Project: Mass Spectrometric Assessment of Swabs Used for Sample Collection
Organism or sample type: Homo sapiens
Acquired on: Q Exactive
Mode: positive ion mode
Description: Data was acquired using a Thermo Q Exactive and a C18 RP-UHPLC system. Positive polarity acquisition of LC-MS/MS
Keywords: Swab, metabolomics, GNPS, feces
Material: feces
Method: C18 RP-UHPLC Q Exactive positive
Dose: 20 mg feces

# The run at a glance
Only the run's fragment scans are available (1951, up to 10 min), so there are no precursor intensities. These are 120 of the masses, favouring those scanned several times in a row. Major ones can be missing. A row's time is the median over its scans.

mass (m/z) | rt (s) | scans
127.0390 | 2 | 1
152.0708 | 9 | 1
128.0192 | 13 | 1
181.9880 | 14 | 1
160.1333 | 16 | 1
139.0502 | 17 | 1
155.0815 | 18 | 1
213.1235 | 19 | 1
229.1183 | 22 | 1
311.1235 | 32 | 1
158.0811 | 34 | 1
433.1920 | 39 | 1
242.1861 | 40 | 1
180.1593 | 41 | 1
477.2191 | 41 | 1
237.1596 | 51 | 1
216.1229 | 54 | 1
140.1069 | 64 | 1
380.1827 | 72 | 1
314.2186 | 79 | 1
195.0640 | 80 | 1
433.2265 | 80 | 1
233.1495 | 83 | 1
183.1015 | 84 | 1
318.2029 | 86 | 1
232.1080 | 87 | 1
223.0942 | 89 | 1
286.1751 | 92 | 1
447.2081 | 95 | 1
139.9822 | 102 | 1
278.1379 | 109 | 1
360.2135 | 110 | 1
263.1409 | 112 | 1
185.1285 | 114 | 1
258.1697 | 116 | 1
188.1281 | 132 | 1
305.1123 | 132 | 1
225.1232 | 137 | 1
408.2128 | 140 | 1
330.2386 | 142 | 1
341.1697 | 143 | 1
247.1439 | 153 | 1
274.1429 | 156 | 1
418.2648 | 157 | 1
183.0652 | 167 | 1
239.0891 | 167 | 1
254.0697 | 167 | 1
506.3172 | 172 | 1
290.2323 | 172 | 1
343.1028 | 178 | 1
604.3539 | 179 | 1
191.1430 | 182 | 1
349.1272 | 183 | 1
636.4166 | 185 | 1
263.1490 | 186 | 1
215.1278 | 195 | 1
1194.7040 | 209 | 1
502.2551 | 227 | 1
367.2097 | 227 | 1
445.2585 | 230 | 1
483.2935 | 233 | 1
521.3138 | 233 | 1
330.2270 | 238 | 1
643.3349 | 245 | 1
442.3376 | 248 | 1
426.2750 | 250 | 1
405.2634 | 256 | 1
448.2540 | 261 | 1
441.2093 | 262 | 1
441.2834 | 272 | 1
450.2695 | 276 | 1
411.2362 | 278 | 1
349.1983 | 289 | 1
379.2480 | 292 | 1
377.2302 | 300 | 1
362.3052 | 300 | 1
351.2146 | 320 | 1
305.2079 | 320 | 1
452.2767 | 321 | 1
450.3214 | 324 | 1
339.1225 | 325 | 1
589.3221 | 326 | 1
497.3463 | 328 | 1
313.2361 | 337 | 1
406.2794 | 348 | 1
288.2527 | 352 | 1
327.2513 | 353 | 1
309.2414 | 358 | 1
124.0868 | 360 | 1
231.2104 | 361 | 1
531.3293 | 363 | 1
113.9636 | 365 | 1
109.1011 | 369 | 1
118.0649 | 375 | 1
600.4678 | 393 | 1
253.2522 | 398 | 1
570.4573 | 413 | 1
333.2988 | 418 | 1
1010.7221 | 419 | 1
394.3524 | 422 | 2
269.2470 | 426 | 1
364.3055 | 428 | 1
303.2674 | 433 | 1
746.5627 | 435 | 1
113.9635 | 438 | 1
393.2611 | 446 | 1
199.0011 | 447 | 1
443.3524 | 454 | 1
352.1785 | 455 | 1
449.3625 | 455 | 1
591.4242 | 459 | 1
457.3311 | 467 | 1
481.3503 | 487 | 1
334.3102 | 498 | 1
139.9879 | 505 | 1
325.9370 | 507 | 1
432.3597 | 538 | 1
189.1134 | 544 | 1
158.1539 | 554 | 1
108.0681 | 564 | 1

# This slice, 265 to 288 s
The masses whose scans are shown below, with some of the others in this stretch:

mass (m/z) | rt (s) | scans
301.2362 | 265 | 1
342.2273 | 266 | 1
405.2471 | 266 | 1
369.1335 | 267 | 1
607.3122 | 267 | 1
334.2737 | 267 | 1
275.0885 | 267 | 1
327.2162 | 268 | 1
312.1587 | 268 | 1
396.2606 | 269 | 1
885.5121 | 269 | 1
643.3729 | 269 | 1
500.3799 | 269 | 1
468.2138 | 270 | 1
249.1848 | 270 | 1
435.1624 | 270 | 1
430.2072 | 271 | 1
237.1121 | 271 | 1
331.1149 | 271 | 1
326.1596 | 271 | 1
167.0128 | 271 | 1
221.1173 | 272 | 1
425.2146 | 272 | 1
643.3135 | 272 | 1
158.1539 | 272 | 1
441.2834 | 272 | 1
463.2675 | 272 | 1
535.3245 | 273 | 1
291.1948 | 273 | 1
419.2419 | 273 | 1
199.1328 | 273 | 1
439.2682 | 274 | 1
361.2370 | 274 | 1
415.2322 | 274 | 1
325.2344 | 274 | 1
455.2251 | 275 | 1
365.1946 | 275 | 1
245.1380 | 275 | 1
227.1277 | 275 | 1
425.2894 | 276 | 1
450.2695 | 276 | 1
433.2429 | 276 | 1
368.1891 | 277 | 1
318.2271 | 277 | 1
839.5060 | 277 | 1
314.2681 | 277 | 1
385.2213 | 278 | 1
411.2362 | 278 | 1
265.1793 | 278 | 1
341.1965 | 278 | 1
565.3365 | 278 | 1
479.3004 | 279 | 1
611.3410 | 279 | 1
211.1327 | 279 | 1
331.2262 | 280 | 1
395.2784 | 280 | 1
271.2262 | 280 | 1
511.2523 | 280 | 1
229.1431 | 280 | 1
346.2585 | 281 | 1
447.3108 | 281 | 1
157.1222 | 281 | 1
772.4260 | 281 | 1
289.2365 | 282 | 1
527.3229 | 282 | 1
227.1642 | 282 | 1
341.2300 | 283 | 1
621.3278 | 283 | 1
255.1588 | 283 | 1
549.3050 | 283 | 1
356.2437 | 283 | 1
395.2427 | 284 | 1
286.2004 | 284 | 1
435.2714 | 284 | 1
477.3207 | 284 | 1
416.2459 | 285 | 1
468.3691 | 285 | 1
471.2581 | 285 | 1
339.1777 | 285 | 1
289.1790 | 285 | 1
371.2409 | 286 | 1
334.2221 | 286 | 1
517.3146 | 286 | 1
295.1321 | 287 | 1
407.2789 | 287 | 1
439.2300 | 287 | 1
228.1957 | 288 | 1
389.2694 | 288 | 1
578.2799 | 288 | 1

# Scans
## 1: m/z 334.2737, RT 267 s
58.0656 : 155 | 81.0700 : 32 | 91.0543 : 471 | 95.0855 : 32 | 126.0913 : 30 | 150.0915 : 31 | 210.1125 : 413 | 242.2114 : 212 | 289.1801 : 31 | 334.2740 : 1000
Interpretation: Likely formula C21H36NO2 ([M]+, ion C21H36NO2+).
Candidates, with the chance of each:
- C[N+](C)(CCCCCCCCCCCC(=O)O)Cc1ccccc1 as [M]+ (in silico), p=0.19
- pregnenolone, CC(=O)C1CCC2C3CC=C4CC(O)CCC4(C)C3CCC12C as [M+NH4]+, p=0.04
- something else, p=0.77

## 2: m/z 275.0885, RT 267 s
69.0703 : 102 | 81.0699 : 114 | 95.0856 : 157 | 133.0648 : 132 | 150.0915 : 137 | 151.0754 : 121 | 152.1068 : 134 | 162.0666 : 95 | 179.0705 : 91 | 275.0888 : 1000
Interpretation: Best ion formula, uncertain: C13H16NaO5+.

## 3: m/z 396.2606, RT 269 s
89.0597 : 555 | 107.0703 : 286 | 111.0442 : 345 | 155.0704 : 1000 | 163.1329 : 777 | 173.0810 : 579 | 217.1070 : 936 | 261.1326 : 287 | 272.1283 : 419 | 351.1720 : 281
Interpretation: [M+NH4]+ of C18H34O8; a weak lead is CCCCOCCOCCOCCOCCOC(=O)CCCCC(=O)O or something close to it.
Candidates for C18H34O8 [M+NH4]+, with the chance of each:
- CCCCOCCOCCOCCOCCOC(=O)CCCCC(=O)O, p=0.10
- CCCCOCCOCCOC(=O)CCCCC(=O)OCCOCCO (in silico), p=0.08
- something else, p=0.82

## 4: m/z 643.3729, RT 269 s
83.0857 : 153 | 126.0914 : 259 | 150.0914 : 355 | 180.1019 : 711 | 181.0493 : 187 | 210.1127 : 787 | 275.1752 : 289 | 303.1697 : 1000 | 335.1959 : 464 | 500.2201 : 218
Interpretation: Small ions: 83.0857 C6H11+. No confident formula. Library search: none.

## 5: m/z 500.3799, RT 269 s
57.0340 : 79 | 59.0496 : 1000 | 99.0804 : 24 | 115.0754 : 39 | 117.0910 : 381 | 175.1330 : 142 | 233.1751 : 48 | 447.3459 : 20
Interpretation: [M+NH4]+ of C24H50O9, probably PPG (8), CC(O)COC(C)COC(C)COC(C)COC(C)COC(C)COC(C)COC(C)CO.
Candidates for C24H50O9 [M+NH4]+, with the chance of each:
- PPG (8), CC(O)COC(C)COC(C)COC(C)COC(C)COC(C)COC(C)COC(C)CO, p=0.72
- CC(O)COC(C)COC(C)COC(C)COCC(C)OCC(C)OCC(C)OCC(C)O, p=0.06
- something else, p=0.22

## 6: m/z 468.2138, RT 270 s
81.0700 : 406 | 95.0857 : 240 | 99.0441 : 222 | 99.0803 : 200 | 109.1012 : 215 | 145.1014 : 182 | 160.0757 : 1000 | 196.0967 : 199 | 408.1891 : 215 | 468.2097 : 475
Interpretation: Small ions: 145.1014 C11H13+, 109.1012 C8H13+, 95.0857 C7H11+, 81.0700 C6H9+. Ranked ion formulas (unconfirmed): C25H30N3O6+ 0.10. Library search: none.

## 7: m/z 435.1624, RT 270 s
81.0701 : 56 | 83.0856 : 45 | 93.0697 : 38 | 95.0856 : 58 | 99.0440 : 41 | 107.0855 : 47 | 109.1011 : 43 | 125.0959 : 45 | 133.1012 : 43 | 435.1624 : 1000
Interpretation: Best ion formula, uncertain: C20H28NaO9+.

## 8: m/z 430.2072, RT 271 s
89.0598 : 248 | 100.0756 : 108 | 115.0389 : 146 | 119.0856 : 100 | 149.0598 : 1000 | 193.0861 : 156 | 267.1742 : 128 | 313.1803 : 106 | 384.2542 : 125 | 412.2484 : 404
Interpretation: Likely formula C20H28O9 ([M+NH4]+, ion C20H32NO9+). This scan alone may not settle the call.

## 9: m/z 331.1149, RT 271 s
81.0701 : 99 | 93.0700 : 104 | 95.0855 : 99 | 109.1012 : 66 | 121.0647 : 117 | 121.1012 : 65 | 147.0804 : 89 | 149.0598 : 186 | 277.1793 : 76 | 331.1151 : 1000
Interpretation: Best ion formula, uncertain: C16H20NaO6+.

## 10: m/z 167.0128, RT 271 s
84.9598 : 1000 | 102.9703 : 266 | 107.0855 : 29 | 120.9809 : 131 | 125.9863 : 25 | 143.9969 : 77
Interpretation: Reads as inorganic or metal-containing ion.

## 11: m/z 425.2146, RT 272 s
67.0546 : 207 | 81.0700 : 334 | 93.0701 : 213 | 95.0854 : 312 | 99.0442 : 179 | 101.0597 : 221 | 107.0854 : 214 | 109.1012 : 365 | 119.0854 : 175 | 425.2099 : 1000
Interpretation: Small ions: 109.1012 C8H13+, 107.0854 C8H11+, 95.0854 C7H11+, 93.0701 C7H9+, 81.0700 C6H9+. No confident formula. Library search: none.

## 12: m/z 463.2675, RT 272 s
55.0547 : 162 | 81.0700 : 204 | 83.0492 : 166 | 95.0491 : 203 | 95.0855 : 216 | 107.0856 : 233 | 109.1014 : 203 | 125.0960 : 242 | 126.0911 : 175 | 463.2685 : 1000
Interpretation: Small ions: 109.1014 C8H13+, 107.0856 C8H11+, 95.0855 C7H11+, 83.0492 C5H7O+, 81.0700 C6H9+. No confident formula. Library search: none.

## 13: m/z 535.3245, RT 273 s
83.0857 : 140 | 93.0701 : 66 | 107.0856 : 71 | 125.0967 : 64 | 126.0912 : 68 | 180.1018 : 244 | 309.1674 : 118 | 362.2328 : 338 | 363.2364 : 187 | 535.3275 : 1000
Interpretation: Best ion formula, uncertain: C30H47O8+. This scan alone may not settle the call.

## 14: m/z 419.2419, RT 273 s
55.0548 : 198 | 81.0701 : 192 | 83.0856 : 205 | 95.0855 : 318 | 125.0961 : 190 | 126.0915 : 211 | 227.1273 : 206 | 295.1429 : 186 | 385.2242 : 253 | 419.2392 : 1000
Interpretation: Small ions: 95.0855 C7H11+, 83.0856 C6H11+, 81.0701 C6H9+, 55.0548 C4H7+. No confident formula. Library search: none.

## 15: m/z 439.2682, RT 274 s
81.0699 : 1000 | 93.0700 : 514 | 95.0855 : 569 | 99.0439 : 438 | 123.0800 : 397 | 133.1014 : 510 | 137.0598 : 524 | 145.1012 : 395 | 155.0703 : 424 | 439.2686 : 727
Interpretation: Small ions: 145.1012 C11H13+, 133.1014 C10H13+, 95.0855 C7H11+, 93.0700 C7H9+, 81.0699 C6H9+. No confident formula. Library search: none.

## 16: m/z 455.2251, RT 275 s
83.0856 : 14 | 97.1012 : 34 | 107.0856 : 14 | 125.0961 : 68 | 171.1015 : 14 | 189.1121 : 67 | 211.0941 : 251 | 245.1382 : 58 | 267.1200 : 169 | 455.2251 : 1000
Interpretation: Best ion formula, uncertain: C21H36NaO9+.

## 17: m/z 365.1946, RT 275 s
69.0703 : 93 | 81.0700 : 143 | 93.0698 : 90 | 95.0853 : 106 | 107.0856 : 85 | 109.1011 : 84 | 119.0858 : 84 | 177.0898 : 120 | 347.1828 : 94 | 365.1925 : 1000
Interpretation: Best ion formula, uncertain: C18H30NaO6+. This scan alone may not settle the call.

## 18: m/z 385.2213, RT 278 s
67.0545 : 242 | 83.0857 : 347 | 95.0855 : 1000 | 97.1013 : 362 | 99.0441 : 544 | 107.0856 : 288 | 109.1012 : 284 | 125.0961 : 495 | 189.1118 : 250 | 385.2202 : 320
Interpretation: Best ion formula, uncertain: C20H33O7+. Another ion of the same compound would help confirm this.

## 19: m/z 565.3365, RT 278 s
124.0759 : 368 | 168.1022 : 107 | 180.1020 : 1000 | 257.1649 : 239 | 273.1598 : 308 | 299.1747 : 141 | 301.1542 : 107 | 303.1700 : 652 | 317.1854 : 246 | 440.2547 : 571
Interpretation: Small ions: 124.0759 C7H10NO+. No confident formula. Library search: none.

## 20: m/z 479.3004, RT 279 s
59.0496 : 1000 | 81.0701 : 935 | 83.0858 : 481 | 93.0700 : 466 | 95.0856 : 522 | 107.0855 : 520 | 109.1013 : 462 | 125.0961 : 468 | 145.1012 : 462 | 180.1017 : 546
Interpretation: Best ion formula, uncertain: C27H43O7+.

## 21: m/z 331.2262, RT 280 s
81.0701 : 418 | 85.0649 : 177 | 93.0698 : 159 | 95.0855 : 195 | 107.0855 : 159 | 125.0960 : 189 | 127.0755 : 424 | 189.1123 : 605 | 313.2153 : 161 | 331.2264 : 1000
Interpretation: Losses from the precursor: H2O to 313.2153. Ion formula C21H31O3+; adduct and structure open.

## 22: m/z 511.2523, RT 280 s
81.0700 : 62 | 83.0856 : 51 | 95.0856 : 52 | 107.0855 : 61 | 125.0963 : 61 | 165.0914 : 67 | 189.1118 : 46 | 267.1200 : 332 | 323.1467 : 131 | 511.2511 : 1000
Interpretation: Best ion formula, uncertain: C24H40NaO10+.

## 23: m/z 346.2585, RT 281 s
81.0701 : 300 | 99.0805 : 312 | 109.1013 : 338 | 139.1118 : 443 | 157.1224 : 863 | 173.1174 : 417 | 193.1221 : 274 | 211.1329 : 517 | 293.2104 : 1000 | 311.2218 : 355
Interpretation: Likely formula C18H32O5 ([M+NH4]+, ion C18H36NO5+).

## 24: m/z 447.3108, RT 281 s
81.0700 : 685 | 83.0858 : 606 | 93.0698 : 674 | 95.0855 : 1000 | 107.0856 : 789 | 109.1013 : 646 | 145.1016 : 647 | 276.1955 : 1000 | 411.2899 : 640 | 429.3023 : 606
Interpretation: Ion formula C27H43O5+; adduct and structure open.

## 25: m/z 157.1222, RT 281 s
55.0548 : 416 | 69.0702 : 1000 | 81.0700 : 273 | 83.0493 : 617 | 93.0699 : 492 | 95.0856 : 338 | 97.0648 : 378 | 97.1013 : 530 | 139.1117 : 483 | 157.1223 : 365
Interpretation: Losses from the precursor: H2O to 139.1117, C2H4O2 to 97.1013. [M+H]+ of C9H16O2; a weak lead is Delta-nonalactone, CCCCC1CCCC(=O)O1 or something close to it.
Candidates for C9H16O2 [M+H]+, with the chance of each:
- Delta-nonalactone, CCCCC1CCCC(=O)O1, p=0.28
- -Nonanolactone, CCCCCC1CCC(=O)O1, p=0.14
- 3-Methyl-4-octanolide, CCCCC1OC(=O)CC1C, p=0.05
- 4-Hydroxynonenal, CCCCCC(O)C=CC=O, p=0.03
- something else, p=0.50

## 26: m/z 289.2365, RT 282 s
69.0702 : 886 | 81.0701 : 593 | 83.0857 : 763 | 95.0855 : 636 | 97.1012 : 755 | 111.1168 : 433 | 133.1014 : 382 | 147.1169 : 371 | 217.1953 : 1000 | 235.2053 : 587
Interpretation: Losses from the precursor: 3 H2O to 235.2053. Likely formula C16H32O4 ([M+H]+, ion C16H33O4+). Class: Fatty Acyls.
Candidates for C16H32O4 [M+H]+, with the chance of each:
- 10,16-dihydroxyhexadecanoic acid, O=C(O)CCCCCCCCC(O)CCCCCCO, p=0.13
- 9,16-dihydroxy-palmitic acid, O=C(O)CCCCCCCC(O)CCCCCCCO, p=0.05
- 11,16-dihydroxyhexadecanoic acid, O=C(O)CCCCCCCCCC(O)CCCCCO, p=0.03
- something else, p=0.79

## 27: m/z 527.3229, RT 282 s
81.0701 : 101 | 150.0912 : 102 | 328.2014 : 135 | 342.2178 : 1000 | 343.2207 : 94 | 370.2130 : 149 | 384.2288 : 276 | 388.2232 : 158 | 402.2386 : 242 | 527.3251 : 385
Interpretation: Best ion formula, uncertain: C28H47O9+. This scan alone may not settle the call. Much of the strong signal is not assigned to this ion.

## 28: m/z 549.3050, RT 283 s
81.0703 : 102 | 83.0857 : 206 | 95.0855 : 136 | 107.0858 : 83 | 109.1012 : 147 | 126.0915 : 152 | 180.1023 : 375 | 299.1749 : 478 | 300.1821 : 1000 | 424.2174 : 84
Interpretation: Best ion formula, uncertain: C30H45O9+. This scan alone may not settle the call.

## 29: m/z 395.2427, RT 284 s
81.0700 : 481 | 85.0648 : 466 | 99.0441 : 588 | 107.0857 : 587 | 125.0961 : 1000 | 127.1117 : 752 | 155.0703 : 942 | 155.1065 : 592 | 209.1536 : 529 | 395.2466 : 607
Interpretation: Small ions: 107.0857 C8H11+, 81.0700 C6H9+. Ranked ion formulas (unconfirmed): C22H35O6+ 0.72. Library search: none.

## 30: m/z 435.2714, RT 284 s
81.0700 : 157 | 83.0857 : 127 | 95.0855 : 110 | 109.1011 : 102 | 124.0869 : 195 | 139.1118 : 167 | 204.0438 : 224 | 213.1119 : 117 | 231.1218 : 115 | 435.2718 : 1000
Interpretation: Best ion formula, uncertain: C23H40NaO6+. Another ion of the same compound would help confirm this.

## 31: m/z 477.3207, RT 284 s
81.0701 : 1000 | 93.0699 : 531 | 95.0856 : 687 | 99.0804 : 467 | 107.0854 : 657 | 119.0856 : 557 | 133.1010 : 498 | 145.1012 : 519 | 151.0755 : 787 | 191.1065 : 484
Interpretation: Ion formula C28H45O6+; adduct and structure open.

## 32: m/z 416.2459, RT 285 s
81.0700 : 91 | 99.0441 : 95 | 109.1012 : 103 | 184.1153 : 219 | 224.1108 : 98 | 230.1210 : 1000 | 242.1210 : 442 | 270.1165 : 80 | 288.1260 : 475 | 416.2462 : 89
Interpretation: Small ions: 109.1012 C8H13+, 81.0700 C6H9+. Ranked ion formulas (unconfirmed): C21H38NO5S+ 0.81. Top candidate: [M+H]+ of C21H37NO5S. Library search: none.

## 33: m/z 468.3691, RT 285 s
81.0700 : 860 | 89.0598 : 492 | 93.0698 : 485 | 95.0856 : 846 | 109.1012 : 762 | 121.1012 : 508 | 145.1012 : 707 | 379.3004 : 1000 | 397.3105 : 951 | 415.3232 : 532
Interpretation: Likely formula C27H46O5 ([M+NH4]+, ion C27H50NO5+). Class: Steroids and steroid derivatives.

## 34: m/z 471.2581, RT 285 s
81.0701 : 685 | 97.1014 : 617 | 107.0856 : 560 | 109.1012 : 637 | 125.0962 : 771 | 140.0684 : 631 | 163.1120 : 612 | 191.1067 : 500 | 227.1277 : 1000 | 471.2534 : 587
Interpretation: Small ions: 163.1120 C11H15O+, 109.1012 C8H13+, 107.0856 C8H11+, 97.1014 C7H13+, 81.0701 C6H9+. Ranked ion formulas (unconfirmed): C24H39O9+ 0.70. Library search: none.

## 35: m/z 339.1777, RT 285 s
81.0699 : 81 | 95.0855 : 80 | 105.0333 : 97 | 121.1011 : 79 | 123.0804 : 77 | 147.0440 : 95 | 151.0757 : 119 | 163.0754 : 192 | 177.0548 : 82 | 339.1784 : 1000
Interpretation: Best ion formula, uncertain: C18H27O6+. This spectrum alone may not be enough to confirm it.
Candidates for C18H26O6 [M+H]+, with the chance of each:
- bis(3-hydroxy-2,2-dimethylpropyl) benzene-1,4-dicarboxylate, CC(C)(CO)COC(=O)c1ccc(C(=O)OCC(C)(C)CO)cc1, p=0.10
- bis(5-hydroxypentyl) benzene-1,4-dicarboxylate, O=C(OCCCCCO)c1ccc(C(=O)OCCCCCO)cc1, p=0.06
- something else, p=0.84

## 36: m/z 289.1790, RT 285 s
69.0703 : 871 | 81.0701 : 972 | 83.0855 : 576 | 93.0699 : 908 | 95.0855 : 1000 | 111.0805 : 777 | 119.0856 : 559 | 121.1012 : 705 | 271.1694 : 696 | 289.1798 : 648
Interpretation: Losses from the precursor: H2O to 271.1694. Ion formula C18H25O3+; adduct and structure open. This scan alone may not settle the call.

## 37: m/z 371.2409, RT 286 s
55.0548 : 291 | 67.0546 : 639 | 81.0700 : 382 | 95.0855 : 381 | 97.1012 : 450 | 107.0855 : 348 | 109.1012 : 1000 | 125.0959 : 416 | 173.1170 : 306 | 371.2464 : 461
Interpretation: Best ion formula, uncertain: C20H35O6+. This scan alone may not settle the call.

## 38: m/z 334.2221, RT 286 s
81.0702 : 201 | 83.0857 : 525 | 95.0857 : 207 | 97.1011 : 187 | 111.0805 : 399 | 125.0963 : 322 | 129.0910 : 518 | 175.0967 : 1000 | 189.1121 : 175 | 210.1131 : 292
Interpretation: Likely formula C16H28O6 ([M+NH4]+, ion C16H32NO6+).

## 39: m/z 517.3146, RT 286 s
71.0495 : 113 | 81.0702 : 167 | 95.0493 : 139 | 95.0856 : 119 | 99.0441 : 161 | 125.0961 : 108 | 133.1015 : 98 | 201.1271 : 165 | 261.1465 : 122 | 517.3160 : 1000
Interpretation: Best ion formula, uncertain: C30H45O7+. This scan alone may not settle the call.

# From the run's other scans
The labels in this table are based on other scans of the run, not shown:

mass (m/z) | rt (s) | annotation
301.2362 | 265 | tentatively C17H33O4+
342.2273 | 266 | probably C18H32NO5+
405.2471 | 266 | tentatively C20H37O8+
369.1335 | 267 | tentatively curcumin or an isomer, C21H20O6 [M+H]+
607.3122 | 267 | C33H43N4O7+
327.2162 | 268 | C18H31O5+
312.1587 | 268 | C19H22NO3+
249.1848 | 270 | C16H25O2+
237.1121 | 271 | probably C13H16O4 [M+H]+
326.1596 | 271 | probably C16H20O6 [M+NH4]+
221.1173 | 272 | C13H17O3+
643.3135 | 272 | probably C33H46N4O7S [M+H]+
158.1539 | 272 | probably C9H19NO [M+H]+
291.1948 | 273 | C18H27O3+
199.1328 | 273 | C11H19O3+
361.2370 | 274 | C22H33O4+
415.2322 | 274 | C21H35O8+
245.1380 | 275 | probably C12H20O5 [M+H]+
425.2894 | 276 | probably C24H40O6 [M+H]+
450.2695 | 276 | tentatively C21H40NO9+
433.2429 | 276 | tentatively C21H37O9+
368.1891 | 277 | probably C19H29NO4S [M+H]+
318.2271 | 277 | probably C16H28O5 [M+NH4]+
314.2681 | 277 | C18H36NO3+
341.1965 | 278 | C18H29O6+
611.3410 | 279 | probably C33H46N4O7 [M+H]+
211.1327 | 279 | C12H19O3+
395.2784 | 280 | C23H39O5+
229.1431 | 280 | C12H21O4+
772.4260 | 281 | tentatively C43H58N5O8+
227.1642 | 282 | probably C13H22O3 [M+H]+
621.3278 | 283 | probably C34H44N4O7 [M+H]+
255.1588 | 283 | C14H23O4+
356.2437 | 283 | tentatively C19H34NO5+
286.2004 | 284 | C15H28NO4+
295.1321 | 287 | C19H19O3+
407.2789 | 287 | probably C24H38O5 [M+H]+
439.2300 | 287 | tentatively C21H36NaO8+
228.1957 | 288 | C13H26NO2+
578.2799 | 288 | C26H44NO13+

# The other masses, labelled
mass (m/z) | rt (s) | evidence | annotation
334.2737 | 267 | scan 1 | probably C21H36NO2 [M]+
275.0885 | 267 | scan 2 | tentatively C13H16NaO5+
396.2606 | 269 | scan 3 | tentatively CCCCOCCOCCOCCOCCOC(=O)CCCCC(=O)O or an isomer, C18H34O8 [M+NH4]+, usually a lab contaminant
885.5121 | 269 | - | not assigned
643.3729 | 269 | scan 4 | not assigned
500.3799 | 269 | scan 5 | likely PPG (8), C24H50O9 [M+NH4]+, usually a lab contaminant
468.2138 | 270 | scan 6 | not assigned
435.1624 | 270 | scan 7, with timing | probably [M+Na]+ of the molecule that gives 430.2072 (C20H28O9)
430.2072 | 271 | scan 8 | probably C20H28O9 [M+NH4]+
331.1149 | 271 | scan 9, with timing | probably [M+Na]+ of the molecule that gives 326.1596 (C16H20O6)
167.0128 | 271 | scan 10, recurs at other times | probably an inorganic or metal-containing ion (perhaps background, or a peak's tail)
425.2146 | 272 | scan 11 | not assigned
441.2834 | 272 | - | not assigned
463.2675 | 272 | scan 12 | not assigned
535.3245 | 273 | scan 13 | tentatively C30H47O8+
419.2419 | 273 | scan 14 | not assigned
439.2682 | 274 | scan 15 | not assigned
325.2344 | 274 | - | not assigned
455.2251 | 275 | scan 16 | tentatively C21H36NaO9+
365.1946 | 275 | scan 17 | tentatively C18H30NaO6+
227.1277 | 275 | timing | probably [M+H-H2O]+ of the molecule that gives 245.1380 (C12H20O5)
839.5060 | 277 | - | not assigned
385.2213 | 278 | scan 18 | tentatively C20H33O7+
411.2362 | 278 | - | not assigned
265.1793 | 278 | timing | probably [M+H-2H2O]+ of the molecule that gives 318.2271 (C16H28O5)
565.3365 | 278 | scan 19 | not assigned
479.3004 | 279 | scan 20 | tentatively C27H43O7+
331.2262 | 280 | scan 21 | C21H31O3+
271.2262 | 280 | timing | probably [M+H-H2O]+ of the molecule that gives 289.2365 (C16H32O4)
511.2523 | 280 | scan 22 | tentatively C24H40NaO10+
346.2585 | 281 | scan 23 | probably C18H32O5 [M+NH4]+
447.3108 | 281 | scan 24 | C27H43O5+
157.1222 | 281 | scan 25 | tentatively Delta-nonalactone or an isomer, C9H16O2 [M+H]+
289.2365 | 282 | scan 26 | probably C16H32O4 [M+H]+
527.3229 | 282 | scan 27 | tentatively C28H47O9+ (the spectrum may be mixed)
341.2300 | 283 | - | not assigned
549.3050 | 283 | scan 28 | tentatively C30H45O9+
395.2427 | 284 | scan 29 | not assigned
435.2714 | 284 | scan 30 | tentatively C23H40NaO6+
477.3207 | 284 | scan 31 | C28H45O6+
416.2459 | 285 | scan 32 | not assigned
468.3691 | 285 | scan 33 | probably C27H46O5 [M+NH4]+
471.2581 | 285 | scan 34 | not assigned
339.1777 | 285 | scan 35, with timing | tentatively C18H27O6+, though it may just be [M+Na]+ of the molecule that gives 334.2221 (C16H28O6)
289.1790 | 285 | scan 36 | probably C18H25O3+
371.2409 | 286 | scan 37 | tentatively C20H35O6+
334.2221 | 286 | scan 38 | probably C16H28O6 [M+NH4]+
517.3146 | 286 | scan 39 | tentatively C30H45O7+
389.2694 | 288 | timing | probably [M+H-H2O]+ of the molecule that gives 407.2789 (C24H38O5)

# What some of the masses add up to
- At 271 s, 2 masses probably come from one molecule, C20H28O9: 430.2072 [M+NH4]+ and 435.1624 [M+Na]+.
- At 271 s, 2 masses probably come from one molecule, C16H20O6: 326.1596 [M+NH4]+ and 331.1149 [M+Na]+.
- At 275 s, 2 masses probably come from one molecule, C12H20O5: 245.1380 [M+H]+ and 227.1277 [M+H-H2O]+.
- At 277 s, 2 masses probably come from one molecule, C16H28O5: 318.2271 [M+NH4]+ and 265.1793 [M+H-2H2O]+.
- At 282 s, 2 masses probably come from one molecule, C16H32O4: 289.2365 [M+H]+ and 271.2262 [M+H-H2O]+.
- At 287 s, 2 masses probably come from one molecule, C24H38O5: 407.2789 [M+H]+ and 389.2694 [M+H-H2O]+.